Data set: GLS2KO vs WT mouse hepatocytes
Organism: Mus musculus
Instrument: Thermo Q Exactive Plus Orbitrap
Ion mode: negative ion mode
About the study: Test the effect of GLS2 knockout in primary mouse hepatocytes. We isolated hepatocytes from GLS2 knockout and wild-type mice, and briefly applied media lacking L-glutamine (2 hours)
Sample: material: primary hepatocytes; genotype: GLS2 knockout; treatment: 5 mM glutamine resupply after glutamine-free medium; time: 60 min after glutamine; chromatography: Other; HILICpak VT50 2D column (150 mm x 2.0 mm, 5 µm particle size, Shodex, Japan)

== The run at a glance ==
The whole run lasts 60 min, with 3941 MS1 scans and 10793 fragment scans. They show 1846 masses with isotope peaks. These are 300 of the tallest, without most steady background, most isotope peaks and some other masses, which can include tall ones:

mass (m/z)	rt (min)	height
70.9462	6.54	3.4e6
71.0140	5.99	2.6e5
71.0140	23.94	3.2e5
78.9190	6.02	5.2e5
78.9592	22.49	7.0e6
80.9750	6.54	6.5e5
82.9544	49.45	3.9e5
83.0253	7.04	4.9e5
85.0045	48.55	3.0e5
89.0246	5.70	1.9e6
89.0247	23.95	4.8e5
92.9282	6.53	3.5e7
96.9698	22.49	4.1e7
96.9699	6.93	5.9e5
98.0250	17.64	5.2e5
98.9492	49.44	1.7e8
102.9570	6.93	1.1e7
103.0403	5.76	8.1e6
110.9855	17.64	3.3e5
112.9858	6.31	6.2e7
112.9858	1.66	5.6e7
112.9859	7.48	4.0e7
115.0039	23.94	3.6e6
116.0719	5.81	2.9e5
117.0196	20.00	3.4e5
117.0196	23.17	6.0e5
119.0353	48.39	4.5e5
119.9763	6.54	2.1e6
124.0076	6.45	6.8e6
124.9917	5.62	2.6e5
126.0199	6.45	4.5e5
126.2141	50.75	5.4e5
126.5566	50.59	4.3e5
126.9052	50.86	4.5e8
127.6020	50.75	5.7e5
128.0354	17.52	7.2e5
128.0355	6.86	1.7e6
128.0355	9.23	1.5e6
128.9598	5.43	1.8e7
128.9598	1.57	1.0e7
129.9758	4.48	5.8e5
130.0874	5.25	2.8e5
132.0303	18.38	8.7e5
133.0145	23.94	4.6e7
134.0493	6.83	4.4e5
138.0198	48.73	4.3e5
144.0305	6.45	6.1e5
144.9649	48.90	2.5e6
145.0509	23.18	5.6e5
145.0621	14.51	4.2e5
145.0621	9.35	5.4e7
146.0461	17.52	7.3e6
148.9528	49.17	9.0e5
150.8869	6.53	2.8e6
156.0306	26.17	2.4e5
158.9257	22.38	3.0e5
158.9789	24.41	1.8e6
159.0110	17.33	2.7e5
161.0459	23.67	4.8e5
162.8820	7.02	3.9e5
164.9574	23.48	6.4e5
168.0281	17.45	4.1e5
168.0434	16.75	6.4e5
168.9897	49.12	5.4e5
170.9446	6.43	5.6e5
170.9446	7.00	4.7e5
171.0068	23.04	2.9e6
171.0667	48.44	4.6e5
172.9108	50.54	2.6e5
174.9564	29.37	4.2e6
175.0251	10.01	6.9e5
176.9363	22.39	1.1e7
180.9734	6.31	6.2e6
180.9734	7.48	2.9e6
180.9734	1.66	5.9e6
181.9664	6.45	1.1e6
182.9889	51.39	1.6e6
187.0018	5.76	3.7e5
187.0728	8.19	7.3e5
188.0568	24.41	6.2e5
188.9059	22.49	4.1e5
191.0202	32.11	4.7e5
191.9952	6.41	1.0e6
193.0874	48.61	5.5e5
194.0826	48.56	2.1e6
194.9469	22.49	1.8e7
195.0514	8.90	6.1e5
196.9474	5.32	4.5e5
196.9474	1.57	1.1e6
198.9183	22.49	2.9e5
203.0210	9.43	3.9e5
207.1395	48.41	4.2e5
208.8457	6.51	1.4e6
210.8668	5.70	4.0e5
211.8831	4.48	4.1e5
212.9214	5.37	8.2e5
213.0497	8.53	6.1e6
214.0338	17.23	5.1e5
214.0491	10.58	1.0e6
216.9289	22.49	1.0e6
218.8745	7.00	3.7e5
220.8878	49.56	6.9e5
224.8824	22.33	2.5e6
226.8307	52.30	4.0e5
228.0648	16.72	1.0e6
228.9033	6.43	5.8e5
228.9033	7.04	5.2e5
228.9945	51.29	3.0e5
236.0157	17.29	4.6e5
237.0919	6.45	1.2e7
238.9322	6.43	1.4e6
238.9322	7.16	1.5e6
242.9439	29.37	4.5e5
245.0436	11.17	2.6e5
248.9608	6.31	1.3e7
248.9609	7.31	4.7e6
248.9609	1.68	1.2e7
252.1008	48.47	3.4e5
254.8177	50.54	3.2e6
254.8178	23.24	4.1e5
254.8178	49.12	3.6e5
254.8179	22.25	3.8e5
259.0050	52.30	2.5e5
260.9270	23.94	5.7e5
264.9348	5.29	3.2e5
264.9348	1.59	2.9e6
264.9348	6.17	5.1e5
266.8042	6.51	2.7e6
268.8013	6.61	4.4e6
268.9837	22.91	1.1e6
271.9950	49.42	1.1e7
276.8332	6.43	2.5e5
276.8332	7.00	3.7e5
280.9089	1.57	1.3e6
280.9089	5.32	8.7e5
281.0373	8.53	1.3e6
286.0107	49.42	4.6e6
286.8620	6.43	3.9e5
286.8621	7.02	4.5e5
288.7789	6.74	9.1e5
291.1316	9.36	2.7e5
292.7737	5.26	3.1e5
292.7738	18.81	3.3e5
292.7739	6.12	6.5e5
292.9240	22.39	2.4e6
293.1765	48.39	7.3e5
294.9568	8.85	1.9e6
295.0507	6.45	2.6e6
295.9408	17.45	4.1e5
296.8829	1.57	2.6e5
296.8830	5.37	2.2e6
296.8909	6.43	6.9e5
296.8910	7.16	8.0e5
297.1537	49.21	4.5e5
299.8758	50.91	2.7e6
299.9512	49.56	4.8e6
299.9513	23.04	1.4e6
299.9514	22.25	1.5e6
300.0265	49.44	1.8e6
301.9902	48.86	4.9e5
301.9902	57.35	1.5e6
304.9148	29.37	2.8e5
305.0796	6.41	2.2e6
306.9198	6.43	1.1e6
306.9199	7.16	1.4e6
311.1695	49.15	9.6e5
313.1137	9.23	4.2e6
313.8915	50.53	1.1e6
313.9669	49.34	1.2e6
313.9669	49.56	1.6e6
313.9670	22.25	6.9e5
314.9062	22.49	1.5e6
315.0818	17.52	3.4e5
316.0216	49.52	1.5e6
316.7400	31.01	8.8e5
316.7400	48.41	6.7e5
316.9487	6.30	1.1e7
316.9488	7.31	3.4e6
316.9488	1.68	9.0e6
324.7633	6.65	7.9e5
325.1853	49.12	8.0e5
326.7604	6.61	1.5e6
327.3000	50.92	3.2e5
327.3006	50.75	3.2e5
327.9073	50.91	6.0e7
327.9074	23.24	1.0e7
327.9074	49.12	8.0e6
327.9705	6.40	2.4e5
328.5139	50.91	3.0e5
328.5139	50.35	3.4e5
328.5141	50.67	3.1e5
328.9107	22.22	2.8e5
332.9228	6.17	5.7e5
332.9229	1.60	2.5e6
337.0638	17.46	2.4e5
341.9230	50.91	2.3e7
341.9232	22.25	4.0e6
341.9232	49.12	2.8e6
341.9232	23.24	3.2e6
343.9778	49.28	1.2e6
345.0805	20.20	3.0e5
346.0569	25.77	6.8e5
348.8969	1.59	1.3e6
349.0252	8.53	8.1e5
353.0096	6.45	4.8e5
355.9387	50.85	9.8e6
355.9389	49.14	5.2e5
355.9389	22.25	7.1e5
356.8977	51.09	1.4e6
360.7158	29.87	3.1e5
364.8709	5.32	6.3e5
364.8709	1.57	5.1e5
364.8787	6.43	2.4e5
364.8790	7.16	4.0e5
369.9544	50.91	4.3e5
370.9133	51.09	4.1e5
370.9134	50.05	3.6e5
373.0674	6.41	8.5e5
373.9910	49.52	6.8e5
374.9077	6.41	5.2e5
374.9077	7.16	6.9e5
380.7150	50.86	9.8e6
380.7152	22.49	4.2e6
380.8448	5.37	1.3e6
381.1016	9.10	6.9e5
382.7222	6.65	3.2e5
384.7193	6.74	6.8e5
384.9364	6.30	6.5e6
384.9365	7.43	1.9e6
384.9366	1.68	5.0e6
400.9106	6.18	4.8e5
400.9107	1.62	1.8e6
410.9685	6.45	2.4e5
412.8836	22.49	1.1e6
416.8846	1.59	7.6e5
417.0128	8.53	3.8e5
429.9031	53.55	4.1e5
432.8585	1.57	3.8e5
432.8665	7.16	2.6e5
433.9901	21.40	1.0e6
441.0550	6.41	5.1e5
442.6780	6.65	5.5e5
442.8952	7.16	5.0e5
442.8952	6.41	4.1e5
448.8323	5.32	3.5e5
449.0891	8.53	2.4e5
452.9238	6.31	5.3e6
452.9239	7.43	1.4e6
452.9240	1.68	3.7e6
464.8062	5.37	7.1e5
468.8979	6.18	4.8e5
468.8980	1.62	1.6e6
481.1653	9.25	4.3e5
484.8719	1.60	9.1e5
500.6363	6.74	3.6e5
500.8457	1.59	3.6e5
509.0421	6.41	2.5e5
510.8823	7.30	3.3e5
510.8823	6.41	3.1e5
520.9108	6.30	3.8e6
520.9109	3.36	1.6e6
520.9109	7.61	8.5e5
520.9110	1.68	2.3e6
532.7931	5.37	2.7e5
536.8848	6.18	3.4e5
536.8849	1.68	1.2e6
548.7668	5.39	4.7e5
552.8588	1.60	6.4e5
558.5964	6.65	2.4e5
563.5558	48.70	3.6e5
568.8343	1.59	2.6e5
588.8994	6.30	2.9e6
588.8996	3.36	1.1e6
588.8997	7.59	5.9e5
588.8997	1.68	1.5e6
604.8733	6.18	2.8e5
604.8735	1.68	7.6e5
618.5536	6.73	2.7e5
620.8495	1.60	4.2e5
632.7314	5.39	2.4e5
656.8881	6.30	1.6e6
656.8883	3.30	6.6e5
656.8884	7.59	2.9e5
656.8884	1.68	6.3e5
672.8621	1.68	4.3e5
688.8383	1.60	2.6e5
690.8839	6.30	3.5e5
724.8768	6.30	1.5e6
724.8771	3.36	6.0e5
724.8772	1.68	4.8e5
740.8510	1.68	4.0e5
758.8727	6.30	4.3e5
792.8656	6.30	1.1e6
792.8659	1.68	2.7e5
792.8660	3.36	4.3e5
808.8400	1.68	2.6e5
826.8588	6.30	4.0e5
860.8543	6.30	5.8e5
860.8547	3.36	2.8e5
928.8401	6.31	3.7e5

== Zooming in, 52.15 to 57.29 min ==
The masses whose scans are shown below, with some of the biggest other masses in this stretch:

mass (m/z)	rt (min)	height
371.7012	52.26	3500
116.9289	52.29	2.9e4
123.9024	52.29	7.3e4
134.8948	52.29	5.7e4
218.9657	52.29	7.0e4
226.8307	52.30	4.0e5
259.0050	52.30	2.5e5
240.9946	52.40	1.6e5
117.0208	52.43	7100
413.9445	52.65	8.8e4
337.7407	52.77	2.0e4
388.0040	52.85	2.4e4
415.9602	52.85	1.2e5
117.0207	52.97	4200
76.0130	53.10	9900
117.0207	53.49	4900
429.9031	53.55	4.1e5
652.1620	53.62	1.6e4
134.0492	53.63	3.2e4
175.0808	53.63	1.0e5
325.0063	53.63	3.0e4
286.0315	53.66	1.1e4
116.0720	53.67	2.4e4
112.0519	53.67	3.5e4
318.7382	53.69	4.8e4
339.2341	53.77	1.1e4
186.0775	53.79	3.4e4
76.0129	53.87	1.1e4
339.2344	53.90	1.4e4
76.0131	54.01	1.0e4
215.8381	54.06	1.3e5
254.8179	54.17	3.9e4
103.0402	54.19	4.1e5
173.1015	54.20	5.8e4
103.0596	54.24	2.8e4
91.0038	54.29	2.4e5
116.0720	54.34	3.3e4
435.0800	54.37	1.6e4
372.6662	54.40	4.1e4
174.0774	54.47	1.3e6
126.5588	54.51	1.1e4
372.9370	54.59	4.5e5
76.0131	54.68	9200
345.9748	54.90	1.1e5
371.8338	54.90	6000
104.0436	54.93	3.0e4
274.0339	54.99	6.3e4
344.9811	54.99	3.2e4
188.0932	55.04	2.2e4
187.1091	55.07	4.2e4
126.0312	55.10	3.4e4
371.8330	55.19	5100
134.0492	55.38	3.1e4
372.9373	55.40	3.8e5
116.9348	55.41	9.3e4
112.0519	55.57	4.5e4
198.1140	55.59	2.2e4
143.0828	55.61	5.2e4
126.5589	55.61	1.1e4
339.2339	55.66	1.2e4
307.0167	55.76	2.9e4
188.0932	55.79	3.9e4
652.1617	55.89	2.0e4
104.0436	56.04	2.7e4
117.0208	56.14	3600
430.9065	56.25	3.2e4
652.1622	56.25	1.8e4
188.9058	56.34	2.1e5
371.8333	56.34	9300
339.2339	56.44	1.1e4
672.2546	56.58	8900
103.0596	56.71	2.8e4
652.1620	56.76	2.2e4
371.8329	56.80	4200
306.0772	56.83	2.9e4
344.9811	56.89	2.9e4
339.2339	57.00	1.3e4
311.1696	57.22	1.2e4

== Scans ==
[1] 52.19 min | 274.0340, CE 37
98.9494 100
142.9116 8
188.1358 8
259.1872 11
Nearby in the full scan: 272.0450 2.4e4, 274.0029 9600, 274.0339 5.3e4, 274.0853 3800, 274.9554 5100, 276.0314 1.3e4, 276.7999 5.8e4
Likely inorganic or metal-containing ion. (p = 0.65)

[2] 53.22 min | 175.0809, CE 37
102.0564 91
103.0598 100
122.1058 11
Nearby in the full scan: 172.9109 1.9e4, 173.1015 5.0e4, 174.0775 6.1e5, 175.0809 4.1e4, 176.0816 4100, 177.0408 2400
The ion is C7H12NO4-. What was isolated is the M+1 isotope of that ion.

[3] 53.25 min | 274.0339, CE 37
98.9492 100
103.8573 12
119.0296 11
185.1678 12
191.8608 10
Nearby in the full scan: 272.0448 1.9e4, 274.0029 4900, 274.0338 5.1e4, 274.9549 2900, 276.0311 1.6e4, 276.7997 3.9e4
Likely inorganic or metal-containing ion. (p = 0.65)

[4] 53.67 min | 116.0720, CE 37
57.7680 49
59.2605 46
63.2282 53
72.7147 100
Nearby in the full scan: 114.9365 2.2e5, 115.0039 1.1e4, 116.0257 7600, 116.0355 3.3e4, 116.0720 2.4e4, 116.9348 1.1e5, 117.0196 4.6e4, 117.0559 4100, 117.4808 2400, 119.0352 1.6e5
Best ion formula, uncertain: C5H10NO2-. May be an in-source fragment. Some main peaks are unassigned, so the spectrum may be mixed. The spectrum may be mixed.

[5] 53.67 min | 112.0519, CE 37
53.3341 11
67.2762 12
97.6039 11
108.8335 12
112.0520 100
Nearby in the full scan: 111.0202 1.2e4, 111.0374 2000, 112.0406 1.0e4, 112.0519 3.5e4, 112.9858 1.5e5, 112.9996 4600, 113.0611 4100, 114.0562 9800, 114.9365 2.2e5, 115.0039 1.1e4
Best ion formula, uncertain: C4H6N3O-. A better scan would help confirm this.

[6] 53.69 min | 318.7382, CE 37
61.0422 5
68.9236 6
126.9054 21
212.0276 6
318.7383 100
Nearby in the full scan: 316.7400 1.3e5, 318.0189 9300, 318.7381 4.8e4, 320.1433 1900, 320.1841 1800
Likely inorganic or metal-containing ion. (p = 0.65)

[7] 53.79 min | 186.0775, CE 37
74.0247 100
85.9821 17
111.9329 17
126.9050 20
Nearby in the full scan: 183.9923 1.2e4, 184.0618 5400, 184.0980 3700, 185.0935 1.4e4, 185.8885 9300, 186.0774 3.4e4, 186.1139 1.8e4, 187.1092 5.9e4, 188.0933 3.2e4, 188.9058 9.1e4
Ion C8H12NO4-, likely [M-H]- of C8H13NO4; structure open. (p = 0.91).
Peak formulas, by exact mass: m/z 74.0247 C2H4NO2- (C6H8O2 lost)

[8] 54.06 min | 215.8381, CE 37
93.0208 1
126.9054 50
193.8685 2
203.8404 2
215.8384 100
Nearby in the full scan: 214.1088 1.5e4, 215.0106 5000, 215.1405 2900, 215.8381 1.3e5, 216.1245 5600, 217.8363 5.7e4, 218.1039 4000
Likely inorganic or metal-containing ion. (p = 0.65)

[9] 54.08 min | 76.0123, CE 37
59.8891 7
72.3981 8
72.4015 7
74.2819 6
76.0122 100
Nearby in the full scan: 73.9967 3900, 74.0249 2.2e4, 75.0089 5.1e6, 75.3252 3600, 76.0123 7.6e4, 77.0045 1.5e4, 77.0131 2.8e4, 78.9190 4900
The ion is C2H3O3-. What was isolated is the M+1 isotope of that ion.

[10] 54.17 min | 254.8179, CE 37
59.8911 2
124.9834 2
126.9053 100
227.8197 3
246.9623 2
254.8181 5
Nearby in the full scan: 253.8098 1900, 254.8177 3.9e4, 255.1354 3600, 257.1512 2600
Likely inorganic or metal-containing ion. (p = 0.65)

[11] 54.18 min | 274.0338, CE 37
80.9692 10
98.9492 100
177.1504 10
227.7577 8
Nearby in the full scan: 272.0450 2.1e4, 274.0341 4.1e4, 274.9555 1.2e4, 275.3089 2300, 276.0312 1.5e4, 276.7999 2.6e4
Likely inorganic or metal-containing ion. (p = 0.65)

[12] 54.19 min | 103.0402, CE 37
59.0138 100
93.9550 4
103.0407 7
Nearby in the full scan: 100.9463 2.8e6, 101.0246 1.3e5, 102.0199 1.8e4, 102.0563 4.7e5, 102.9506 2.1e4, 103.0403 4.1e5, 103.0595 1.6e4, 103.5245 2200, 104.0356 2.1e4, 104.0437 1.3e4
The ion is C4H7O3-. A better scan would help confirm this. (p = 0.98).
Peak formulas, by exact mass: m/z 59.0138 C2H3O2- (C2H4O lost); m/z 103.0407 C4H7O3- (precursor)

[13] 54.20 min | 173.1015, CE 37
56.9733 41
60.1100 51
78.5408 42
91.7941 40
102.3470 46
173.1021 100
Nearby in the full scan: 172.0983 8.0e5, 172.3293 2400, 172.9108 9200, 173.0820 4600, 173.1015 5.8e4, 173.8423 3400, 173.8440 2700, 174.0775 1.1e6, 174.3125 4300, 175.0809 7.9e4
Best ion formula, uncertain: C8H14NO3-. What was isolated is the M+1 isotope of that ion.

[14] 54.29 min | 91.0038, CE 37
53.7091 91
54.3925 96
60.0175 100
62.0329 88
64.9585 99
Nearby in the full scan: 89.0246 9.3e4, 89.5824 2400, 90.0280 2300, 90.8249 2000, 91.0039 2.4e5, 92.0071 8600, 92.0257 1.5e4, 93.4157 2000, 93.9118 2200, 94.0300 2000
Best ion formula, uncertain: C2H3O4-. Some main peaks are unassigned, so the spectrum may be mixed.

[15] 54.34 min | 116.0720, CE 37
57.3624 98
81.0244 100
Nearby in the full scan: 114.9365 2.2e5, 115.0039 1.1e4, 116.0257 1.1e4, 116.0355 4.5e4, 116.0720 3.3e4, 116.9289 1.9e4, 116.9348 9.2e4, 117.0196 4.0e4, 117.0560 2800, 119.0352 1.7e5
Best ion formula, uncertain: C5H10NO2-. May be an in-source fragment. Some main peaks are unassigned, so the spectrum may be mixed. The spectrum may be mixed.

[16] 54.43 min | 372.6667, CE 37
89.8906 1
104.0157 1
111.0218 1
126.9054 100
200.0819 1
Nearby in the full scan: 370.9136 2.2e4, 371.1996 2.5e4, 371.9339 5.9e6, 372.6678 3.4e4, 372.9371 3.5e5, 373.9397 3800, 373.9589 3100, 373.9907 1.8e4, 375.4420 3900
Likely inorganic or metal-containing ion. (p = 0.65) The spectrum may be mixed.

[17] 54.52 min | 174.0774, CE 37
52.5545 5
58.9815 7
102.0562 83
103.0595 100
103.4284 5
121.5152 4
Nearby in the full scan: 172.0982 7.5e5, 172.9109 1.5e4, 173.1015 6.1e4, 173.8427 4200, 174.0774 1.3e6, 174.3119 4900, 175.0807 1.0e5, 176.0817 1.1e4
Ion C7H12NO4-, likely [M-H]- of C7H13NO4; structure open. Some main peaks are unassigned, so the spectrum may be mixed.

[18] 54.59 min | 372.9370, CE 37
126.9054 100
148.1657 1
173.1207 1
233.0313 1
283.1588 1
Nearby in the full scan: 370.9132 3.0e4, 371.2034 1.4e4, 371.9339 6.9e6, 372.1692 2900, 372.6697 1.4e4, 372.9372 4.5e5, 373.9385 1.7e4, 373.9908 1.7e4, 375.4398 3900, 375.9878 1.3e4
Likely inorganic or metal-containing ion. (p = 0.65)

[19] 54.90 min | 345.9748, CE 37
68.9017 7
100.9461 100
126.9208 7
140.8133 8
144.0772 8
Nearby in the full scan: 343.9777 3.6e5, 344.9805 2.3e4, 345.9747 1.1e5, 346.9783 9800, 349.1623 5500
Likely inorganic or metal-containing ion. (p = 0.65)

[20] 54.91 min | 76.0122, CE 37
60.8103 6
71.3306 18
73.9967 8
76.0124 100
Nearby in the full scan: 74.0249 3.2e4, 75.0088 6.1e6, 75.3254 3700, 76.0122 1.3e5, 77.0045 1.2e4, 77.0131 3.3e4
The ion is C2H3O3-. What was isolated is the M+1 isotope of that ion.

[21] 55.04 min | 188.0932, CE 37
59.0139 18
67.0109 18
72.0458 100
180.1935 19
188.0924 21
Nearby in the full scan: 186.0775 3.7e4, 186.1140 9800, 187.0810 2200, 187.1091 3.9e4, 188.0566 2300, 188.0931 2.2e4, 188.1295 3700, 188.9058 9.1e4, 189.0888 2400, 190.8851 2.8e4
The ion is C8H14NO4-. (p = 1.00).
Peak formulas, by exact mass: m/z 59.0139 C2H3O2- (C6H11NO2 lost); m/z 72.0458 C3H6NO- (C5H8O3 lost); m/z 188.0924 C8H14NO4- (precursor)

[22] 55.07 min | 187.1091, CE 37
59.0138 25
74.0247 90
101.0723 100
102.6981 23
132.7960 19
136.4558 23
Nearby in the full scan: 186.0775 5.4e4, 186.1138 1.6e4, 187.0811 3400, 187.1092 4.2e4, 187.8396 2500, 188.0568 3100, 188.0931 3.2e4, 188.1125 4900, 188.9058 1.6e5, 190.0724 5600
Ion C8H15N2O3-, likely [M-H]- of C8H16N2O3; structure open. (p = 0.98).
Peak formulas, by exact mass: m/z 59.0138 C2H3O2- (C6H12N2O lost); m/z 74.0247 C2H4NO2- (C6H11NO lost); m/z 101.0723 C4H9N2O- (C4H6O2 lost)

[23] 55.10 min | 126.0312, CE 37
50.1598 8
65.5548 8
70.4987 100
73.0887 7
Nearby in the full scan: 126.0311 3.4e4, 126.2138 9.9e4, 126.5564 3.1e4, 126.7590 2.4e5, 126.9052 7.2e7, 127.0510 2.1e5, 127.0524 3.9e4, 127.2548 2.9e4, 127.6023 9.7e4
Best ion formula, uncertain: C4H4N3O2-. A better scan would help confirm this. Some main peaks are unassigned, so the spectrum may be mixed. The spectrum may be mixed.

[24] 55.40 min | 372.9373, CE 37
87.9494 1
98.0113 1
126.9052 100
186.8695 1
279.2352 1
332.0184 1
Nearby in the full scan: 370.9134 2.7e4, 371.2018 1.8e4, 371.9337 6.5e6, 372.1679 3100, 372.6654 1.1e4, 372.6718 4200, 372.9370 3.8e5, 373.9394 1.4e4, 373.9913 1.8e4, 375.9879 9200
Likely inorganic or metal-containing ion. (p = 0.65)

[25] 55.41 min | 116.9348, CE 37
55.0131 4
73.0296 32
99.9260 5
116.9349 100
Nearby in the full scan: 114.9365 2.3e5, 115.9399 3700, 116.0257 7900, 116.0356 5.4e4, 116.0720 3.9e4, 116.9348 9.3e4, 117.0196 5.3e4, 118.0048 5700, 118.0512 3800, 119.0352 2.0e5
Best ion formula, uncertain: C3H2Br-.

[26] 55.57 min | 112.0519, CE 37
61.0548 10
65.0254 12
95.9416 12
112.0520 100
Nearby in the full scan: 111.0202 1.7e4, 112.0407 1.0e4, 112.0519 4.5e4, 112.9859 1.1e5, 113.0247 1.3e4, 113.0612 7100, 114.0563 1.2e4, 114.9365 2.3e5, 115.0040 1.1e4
The ion is C4H6N3O-.

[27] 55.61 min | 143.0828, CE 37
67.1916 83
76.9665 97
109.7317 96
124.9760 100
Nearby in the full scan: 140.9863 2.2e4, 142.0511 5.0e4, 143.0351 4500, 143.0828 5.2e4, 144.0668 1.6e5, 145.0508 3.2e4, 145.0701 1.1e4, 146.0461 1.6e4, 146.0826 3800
Best ion formula, uncertain: C6H11N2O2-. A better scan would help confirm this. Some main peaks are unassigned, so the spectrum may be mixed.

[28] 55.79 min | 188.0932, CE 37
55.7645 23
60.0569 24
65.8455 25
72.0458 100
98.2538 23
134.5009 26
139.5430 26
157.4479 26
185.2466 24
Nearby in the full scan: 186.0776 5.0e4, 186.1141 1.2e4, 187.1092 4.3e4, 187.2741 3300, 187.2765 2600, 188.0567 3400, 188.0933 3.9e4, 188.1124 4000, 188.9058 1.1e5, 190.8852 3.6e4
Best ion formula, uncertain: C8H14NO4-. A better scan would help confirm this. Some main peaks are unassigned, so the spectrum may be mixed.

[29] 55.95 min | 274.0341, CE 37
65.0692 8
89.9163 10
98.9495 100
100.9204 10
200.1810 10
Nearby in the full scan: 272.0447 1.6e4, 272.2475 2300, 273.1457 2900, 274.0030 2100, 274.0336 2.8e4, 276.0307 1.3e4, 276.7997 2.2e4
Likely inorganic or metal-containing ion. (p = 0.65)

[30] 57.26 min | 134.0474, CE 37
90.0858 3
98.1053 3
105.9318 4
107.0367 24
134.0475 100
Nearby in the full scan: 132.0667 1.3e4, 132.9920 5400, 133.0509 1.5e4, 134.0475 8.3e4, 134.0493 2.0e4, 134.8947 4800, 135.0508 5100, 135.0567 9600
The ion is C5H4N5-. (p = 1.00).
Peak formulas, by exact mass: m/z 107.0367 C4H3N4- (HCN lost); m/z 134.0475 C5H4N5- (precursor)

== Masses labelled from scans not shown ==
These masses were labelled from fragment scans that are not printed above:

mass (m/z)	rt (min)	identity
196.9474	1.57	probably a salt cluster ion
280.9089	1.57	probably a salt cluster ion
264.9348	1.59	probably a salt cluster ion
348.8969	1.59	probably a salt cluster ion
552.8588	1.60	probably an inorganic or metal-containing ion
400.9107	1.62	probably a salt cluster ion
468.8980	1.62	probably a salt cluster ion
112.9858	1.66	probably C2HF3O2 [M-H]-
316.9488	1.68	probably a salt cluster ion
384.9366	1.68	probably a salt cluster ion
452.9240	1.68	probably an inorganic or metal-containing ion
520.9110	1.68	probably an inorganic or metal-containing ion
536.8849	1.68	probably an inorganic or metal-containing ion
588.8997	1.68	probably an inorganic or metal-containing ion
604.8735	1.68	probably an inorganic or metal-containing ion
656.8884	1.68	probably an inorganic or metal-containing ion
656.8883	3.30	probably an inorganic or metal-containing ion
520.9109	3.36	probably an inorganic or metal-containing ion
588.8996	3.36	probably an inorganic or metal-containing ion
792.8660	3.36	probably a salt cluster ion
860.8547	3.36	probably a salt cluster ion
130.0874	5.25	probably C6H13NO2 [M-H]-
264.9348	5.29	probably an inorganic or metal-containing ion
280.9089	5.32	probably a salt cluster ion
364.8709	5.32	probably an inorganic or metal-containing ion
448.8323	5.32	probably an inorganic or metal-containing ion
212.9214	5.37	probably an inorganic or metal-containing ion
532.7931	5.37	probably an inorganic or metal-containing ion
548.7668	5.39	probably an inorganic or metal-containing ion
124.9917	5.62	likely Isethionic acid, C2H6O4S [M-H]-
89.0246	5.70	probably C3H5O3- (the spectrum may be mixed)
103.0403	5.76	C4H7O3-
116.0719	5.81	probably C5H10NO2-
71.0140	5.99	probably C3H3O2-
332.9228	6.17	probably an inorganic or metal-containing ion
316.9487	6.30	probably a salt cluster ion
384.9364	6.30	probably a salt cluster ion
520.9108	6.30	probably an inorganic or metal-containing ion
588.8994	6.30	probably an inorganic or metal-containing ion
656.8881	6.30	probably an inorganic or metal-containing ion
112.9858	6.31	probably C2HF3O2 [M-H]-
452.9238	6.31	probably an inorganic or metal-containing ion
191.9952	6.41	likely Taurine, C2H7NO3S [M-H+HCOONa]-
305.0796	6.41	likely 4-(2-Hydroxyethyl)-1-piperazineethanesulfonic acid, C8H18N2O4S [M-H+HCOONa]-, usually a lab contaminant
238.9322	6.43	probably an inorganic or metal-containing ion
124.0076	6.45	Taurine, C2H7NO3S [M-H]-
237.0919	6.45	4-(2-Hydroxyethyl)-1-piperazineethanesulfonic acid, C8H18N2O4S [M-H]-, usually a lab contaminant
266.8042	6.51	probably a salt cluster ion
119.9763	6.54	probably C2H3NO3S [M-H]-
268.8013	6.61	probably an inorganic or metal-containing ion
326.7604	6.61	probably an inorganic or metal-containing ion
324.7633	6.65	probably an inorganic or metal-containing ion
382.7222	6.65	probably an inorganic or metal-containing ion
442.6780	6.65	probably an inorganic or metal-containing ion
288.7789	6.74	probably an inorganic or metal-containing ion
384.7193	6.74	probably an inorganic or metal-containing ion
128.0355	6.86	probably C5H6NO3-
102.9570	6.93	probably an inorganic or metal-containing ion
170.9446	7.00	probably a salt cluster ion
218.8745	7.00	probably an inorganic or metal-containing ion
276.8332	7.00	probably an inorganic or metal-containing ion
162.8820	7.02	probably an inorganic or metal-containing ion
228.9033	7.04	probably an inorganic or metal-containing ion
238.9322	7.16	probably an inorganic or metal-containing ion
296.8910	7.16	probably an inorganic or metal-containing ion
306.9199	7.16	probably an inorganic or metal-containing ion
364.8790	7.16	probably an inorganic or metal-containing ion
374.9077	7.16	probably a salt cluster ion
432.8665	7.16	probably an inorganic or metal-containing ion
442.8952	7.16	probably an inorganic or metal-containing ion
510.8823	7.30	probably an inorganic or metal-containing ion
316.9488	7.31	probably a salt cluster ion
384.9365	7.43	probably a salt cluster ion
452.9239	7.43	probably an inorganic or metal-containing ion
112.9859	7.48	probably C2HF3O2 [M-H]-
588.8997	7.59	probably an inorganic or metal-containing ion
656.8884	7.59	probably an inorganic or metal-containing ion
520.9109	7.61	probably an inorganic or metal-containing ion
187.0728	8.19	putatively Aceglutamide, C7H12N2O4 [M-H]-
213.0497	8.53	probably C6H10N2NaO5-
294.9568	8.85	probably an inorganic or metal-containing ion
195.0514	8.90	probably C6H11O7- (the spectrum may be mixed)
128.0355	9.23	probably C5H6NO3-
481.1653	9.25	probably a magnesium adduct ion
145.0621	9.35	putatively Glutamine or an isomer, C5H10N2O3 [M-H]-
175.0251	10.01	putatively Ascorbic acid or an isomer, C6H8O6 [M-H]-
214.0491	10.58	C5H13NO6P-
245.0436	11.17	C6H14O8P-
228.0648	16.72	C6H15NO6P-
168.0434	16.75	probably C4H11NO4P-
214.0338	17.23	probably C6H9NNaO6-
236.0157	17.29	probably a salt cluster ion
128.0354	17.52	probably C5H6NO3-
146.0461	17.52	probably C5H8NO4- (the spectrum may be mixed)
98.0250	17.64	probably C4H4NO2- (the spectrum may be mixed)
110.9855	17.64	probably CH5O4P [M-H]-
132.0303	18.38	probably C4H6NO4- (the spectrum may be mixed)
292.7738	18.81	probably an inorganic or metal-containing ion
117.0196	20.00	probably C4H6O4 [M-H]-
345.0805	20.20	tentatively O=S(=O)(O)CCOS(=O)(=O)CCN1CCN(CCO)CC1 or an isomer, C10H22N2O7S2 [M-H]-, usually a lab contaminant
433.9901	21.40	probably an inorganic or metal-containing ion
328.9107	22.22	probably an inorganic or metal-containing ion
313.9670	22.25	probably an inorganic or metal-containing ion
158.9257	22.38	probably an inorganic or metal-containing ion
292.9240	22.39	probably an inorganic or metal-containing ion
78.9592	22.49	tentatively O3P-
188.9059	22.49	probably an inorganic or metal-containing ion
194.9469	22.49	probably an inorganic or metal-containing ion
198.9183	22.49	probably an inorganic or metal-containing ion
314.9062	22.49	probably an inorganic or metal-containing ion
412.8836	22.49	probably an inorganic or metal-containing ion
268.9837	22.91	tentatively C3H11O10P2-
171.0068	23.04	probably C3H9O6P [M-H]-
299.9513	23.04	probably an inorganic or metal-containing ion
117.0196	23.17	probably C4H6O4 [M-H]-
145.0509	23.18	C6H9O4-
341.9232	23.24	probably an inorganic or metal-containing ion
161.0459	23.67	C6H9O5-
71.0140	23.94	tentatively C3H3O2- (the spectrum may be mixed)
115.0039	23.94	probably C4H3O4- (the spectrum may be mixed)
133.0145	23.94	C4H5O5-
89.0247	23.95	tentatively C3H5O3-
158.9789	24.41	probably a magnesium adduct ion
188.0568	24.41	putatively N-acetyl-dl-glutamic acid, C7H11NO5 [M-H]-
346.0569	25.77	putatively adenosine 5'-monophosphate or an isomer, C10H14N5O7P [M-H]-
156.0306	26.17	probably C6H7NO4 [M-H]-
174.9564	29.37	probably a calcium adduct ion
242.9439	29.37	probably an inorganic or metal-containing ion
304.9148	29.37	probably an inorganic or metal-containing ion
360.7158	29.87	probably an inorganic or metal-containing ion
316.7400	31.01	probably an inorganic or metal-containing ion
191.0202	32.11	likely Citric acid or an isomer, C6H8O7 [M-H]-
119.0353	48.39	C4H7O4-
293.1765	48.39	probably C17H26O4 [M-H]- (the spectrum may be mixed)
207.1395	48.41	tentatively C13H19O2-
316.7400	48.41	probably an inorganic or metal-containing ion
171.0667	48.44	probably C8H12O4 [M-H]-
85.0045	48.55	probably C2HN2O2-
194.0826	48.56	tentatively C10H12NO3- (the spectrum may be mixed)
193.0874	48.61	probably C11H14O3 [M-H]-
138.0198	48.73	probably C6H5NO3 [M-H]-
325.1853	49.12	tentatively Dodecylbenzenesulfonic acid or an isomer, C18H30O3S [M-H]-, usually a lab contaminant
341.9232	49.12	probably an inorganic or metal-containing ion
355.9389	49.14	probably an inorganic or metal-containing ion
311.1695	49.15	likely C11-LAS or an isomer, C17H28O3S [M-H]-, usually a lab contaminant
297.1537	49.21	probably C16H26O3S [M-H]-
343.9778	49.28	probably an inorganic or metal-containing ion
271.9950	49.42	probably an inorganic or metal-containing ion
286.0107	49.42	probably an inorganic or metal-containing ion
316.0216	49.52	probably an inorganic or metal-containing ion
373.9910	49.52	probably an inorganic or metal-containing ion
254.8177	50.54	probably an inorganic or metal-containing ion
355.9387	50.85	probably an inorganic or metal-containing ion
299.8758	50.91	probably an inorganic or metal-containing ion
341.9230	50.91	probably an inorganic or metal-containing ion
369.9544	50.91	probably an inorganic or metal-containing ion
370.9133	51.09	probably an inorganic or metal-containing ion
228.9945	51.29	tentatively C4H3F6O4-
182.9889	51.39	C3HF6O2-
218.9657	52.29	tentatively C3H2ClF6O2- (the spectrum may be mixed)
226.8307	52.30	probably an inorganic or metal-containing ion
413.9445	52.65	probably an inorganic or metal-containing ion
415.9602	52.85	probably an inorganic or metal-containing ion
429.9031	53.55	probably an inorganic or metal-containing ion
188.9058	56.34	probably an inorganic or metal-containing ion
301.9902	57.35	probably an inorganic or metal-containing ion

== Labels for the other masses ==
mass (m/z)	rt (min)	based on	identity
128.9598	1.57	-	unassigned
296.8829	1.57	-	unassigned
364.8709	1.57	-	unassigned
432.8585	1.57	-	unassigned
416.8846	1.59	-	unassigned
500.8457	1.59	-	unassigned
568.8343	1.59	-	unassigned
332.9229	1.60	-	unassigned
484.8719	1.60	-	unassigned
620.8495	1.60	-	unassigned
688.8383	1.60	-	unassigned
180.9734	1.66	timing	probably [M-H+HCOONa]- of the molecule that gives 112.9858 (C2HF3O2)
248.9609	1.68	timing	probably [2M+Na-2H]- of the molecule that gives 112.9858 (C2HF3O2)
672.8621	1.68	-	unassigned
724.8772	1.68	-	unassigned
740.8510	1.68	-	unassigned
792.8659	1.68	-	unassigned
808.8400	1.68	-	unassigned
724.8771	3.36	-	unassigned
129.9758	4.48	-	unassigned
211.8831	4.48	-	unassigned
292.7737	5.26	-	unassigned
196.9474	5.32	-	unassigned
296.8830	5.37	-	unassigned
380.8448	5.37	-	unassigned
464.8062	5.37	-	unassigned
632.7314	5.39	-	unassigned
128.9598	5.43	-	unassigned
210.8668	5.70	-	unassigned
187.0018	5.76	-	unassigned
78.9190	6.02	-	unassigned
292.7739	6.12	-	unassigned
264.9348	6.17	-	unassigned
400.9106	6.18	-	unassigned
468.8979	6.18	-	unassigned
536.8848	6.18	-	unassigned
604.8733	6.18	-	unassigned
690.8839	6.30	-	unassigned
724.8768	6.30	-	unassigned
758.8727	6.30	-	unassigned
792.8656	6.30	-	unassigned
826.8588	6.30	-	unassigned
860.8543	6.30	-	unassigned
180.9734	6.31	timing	probably [M-H+HCOONa]- of the molecule that gives 112.9858 (C2HF3O2)
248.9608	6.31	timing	probably [2M+Na-2H]- of the molecule that gives 112.9858 (C2HF3O2)
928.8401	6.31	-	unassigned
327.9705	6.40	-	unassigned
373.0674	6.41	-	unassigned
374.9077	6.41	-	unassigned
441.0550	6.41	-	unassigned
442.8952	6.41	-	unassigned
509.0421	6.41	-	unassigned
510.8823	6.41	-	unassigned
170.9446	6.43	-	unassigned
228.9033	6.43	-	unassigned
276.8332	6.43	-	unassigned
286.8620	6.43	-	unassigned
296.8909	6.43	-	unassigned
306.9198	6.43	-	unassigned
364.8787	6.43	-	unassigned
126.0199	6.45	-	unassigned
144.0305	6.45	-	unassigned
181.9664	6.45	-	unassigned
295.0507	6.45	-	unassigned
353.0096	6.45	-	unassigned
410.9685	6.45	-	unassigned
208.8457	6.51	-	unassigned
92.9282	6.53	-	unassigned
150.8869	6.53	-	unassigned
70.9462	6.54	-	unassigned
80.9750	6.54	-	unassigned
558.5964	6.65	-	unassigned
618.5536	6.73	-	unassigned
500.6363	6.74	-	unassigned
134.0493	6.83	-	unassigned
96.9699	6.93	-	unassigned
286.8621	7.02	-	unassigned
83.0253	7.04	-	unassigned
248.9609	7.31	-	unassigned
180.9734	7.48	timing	probably [M-H+HCOONa]- of the molecule that gives 112.9859 (C2HF3O2)
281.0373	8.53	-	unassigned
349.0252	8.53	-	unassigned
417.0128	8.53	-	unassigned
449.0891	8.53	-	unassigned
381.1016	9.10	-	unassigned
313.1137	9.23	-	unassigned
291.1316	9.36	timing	probably [2M-H]- of the molecule that gives 145.0621 (putatively Glutamine or an isomer)
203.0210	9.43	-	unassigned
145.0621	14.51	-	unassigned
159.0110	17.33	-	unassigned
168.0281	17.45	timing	probably [M+Na-2H]- of the molecule that gives 146.0461 (C5H9NO4)
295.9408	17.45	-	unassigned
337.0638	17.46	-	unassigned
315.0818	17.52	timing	probably [2M+Na-2H]- of the molecule that gives 146.0461 (C5H9NO4)
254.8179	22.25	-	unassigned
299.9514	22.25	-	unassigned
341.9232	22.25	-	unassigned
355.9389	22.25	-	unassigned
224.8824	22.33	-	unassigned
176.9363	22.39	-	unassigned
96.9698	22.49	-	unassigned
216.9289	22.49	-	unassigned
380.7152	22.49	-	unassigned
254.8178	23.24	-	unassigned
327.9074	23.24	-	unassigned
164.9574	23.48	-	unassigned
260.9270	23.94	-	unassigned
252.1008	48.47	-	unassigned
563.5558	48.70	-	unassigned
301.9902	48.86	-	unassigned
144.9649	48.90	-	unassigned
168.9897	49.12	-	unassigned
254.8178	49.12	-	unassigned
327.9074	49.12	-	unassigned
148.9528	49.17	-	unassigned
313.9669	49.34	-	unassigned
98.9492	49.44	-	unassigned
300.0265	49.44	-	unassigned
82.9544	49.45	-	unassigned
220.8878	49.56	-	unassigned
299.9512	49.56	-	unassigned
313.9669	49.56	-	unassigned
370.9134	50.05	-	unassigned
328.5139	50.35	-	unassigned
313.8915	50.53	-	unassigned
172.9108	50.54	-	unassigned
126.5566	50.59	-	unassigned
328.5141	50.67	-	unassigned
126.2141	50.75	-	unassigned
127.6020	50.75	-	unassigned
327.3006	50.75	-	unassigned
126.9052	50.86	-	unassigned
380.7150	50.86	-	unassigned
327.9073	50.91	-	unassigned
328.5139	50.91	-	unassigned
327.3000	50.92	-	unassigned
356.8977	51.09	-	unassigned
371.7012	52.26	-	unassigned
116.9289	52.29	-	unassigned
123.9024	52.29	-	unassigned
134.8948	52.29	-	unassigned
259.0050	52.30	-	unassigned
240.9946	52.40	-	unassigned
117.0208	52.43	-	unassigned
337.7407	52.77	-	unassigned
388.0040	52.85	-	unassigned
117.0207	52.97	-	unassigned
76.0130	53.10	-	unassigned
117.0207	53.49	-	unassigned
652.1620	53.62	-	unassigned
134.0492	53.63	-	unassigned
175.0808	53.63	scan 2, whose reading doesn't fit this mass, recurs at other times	unassigned (perhaps background, or a peak's tail)
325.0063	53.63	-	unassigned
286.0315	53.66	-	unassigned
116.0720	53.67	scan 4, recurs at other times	tentatively C5H10NO2- (the spectrum may be mixed) (perhaps background, or a peak's tail)
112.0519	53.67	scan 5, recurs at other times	tentatively C4H6N3O- (perhaps background, or a peak's tail)
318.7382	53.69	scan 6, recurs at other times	probably an inorganic or metal-containing ion (perhaps background, or a peak's tail)
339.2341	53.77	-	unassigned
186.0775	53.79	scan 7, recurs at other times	probably C8H13NO4 [M-H]- (perhaps background, or a peak's tail)
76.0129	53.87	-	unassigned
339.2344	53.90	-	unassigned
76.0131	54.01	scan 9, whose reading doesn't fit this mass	unassigned
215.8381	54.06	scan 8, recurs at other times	probably an inorganic or metal-containing ion (perhaps background, or a peak's tail)
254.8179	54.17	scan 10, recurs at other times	probably an inorganic or metal-containing ion (perhaps background, or a peak's tail)
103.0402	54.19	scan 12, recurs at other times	probably C4H7O3- (perhaps background, or a peak's tail)
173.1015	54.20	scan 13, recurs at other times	perhaps an isotope peak of C8H14NO3- (perhaps background, or a peak's tail)
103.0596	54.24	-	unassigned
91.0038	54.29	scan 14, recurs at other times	tentatively C2H3O4- (the spectrum may be mixed) (perhaps background, or a peak's tail)
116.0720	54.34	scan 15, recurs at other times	tentatively C5H10NO2- (the spectrum may be mixed) (perhaps background, or a peak's tail)
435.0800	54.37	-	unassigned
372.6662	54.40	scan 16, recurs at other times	probably an inorganic or metal-containing ion (perhaps background, or a peak's tail)
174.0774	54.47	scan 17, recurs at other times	probably C7H13NO4 [M-H]- (the spectrum may be mixed) (perhaps background, or a peak's tail)
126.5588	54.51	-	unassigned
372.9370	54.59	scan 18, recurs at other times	probably an inorganic or metal-containing ion (perhaps background, or a peak's tail)
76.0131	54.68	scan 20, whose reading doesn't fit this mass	unassigned
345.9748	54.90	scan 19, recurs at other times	probably an inorganic or metal-containing ion (perhaps background, or a peak's tail)
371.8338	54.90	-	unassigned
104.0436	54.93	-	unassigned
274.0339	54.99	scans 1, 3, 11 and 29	probably an inorganic or metal-containing ion
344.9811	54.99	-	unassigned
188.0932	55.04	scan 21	C8H14NO4-
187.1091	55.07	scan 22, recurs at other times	probably C8H16N2O3 [M-H]- (perhaps background, or a peak's tail)
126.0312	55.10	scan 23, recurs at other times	tentatively C4H4N3O2- (the spectrum may be mixed) (perhaps background, or a peak's tail)
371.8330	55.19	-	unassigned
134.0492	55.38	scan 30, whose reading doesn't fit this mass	unassigned
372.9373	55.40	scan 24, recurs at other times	probably an inorganic or metal-containing ion (perhaps background, or a peak's tail)
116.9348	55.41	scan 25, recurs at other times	tentatively C3H2Br- (perhaps background, or a peak's tail)
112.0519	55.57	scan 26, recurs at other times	probably C4H6N3O- (perhaps background, or a peak's tail)
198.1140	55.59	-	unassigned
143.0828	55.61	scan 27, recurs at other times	tentatively C6H11N2O2- (the spectrum may be mixed) (perhaps background, or a peak's tail)
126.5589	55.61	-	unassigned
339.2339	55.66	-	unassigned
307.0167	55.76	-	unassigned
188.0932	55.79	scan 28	tentatively C8H14NO4- (the spectrum may be mixed)
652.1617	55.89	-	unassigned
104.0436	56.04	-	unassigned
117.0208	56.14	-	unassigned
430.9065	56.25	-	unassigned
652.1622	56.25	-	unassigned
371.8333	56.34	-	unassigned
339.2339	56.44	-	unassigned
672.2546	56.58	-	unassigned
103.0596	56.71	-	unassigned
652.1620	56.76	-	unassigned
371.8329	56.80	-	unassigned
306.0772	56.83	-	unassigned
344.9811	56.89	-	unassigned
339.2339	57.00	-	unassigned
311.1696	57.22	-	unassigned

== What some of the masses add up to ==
- At 1.66 min, 3 masses probably come from one molecule, C2HF3O2: 112.9858 [M-H]-, 180.9734 [M-H+HCOONa]- and 248.9609 [2M+Na-2H]-.
- At 6.31 min, 3 masses probably come from one molecule, C2HF3O2: 112.9858 [M-H]-, 180.9734 [M-H+HCOONa]- and 248.9608 [2M+Na-2H]-.
- At 7.48 min, 2 masses probably come from one molecule, C2HF3O2: 112.9859 [M-H]- and 180.9734 [M-H+HCOONa]-.
- At 9.35 min, 2 masses probably come from one molecule, putatively Glutamine or an isomer (C5H10N2O3): 145.0621 [M-H]- and 291.1316 [2M-H]-.
- At 17.52 min, 3 masses probably come from one molecule, C5H9NO4: 146.0461 [M-H]-, 168.0281 [M+Na-2H]- and 315.0818 [2M+Na-2H]-.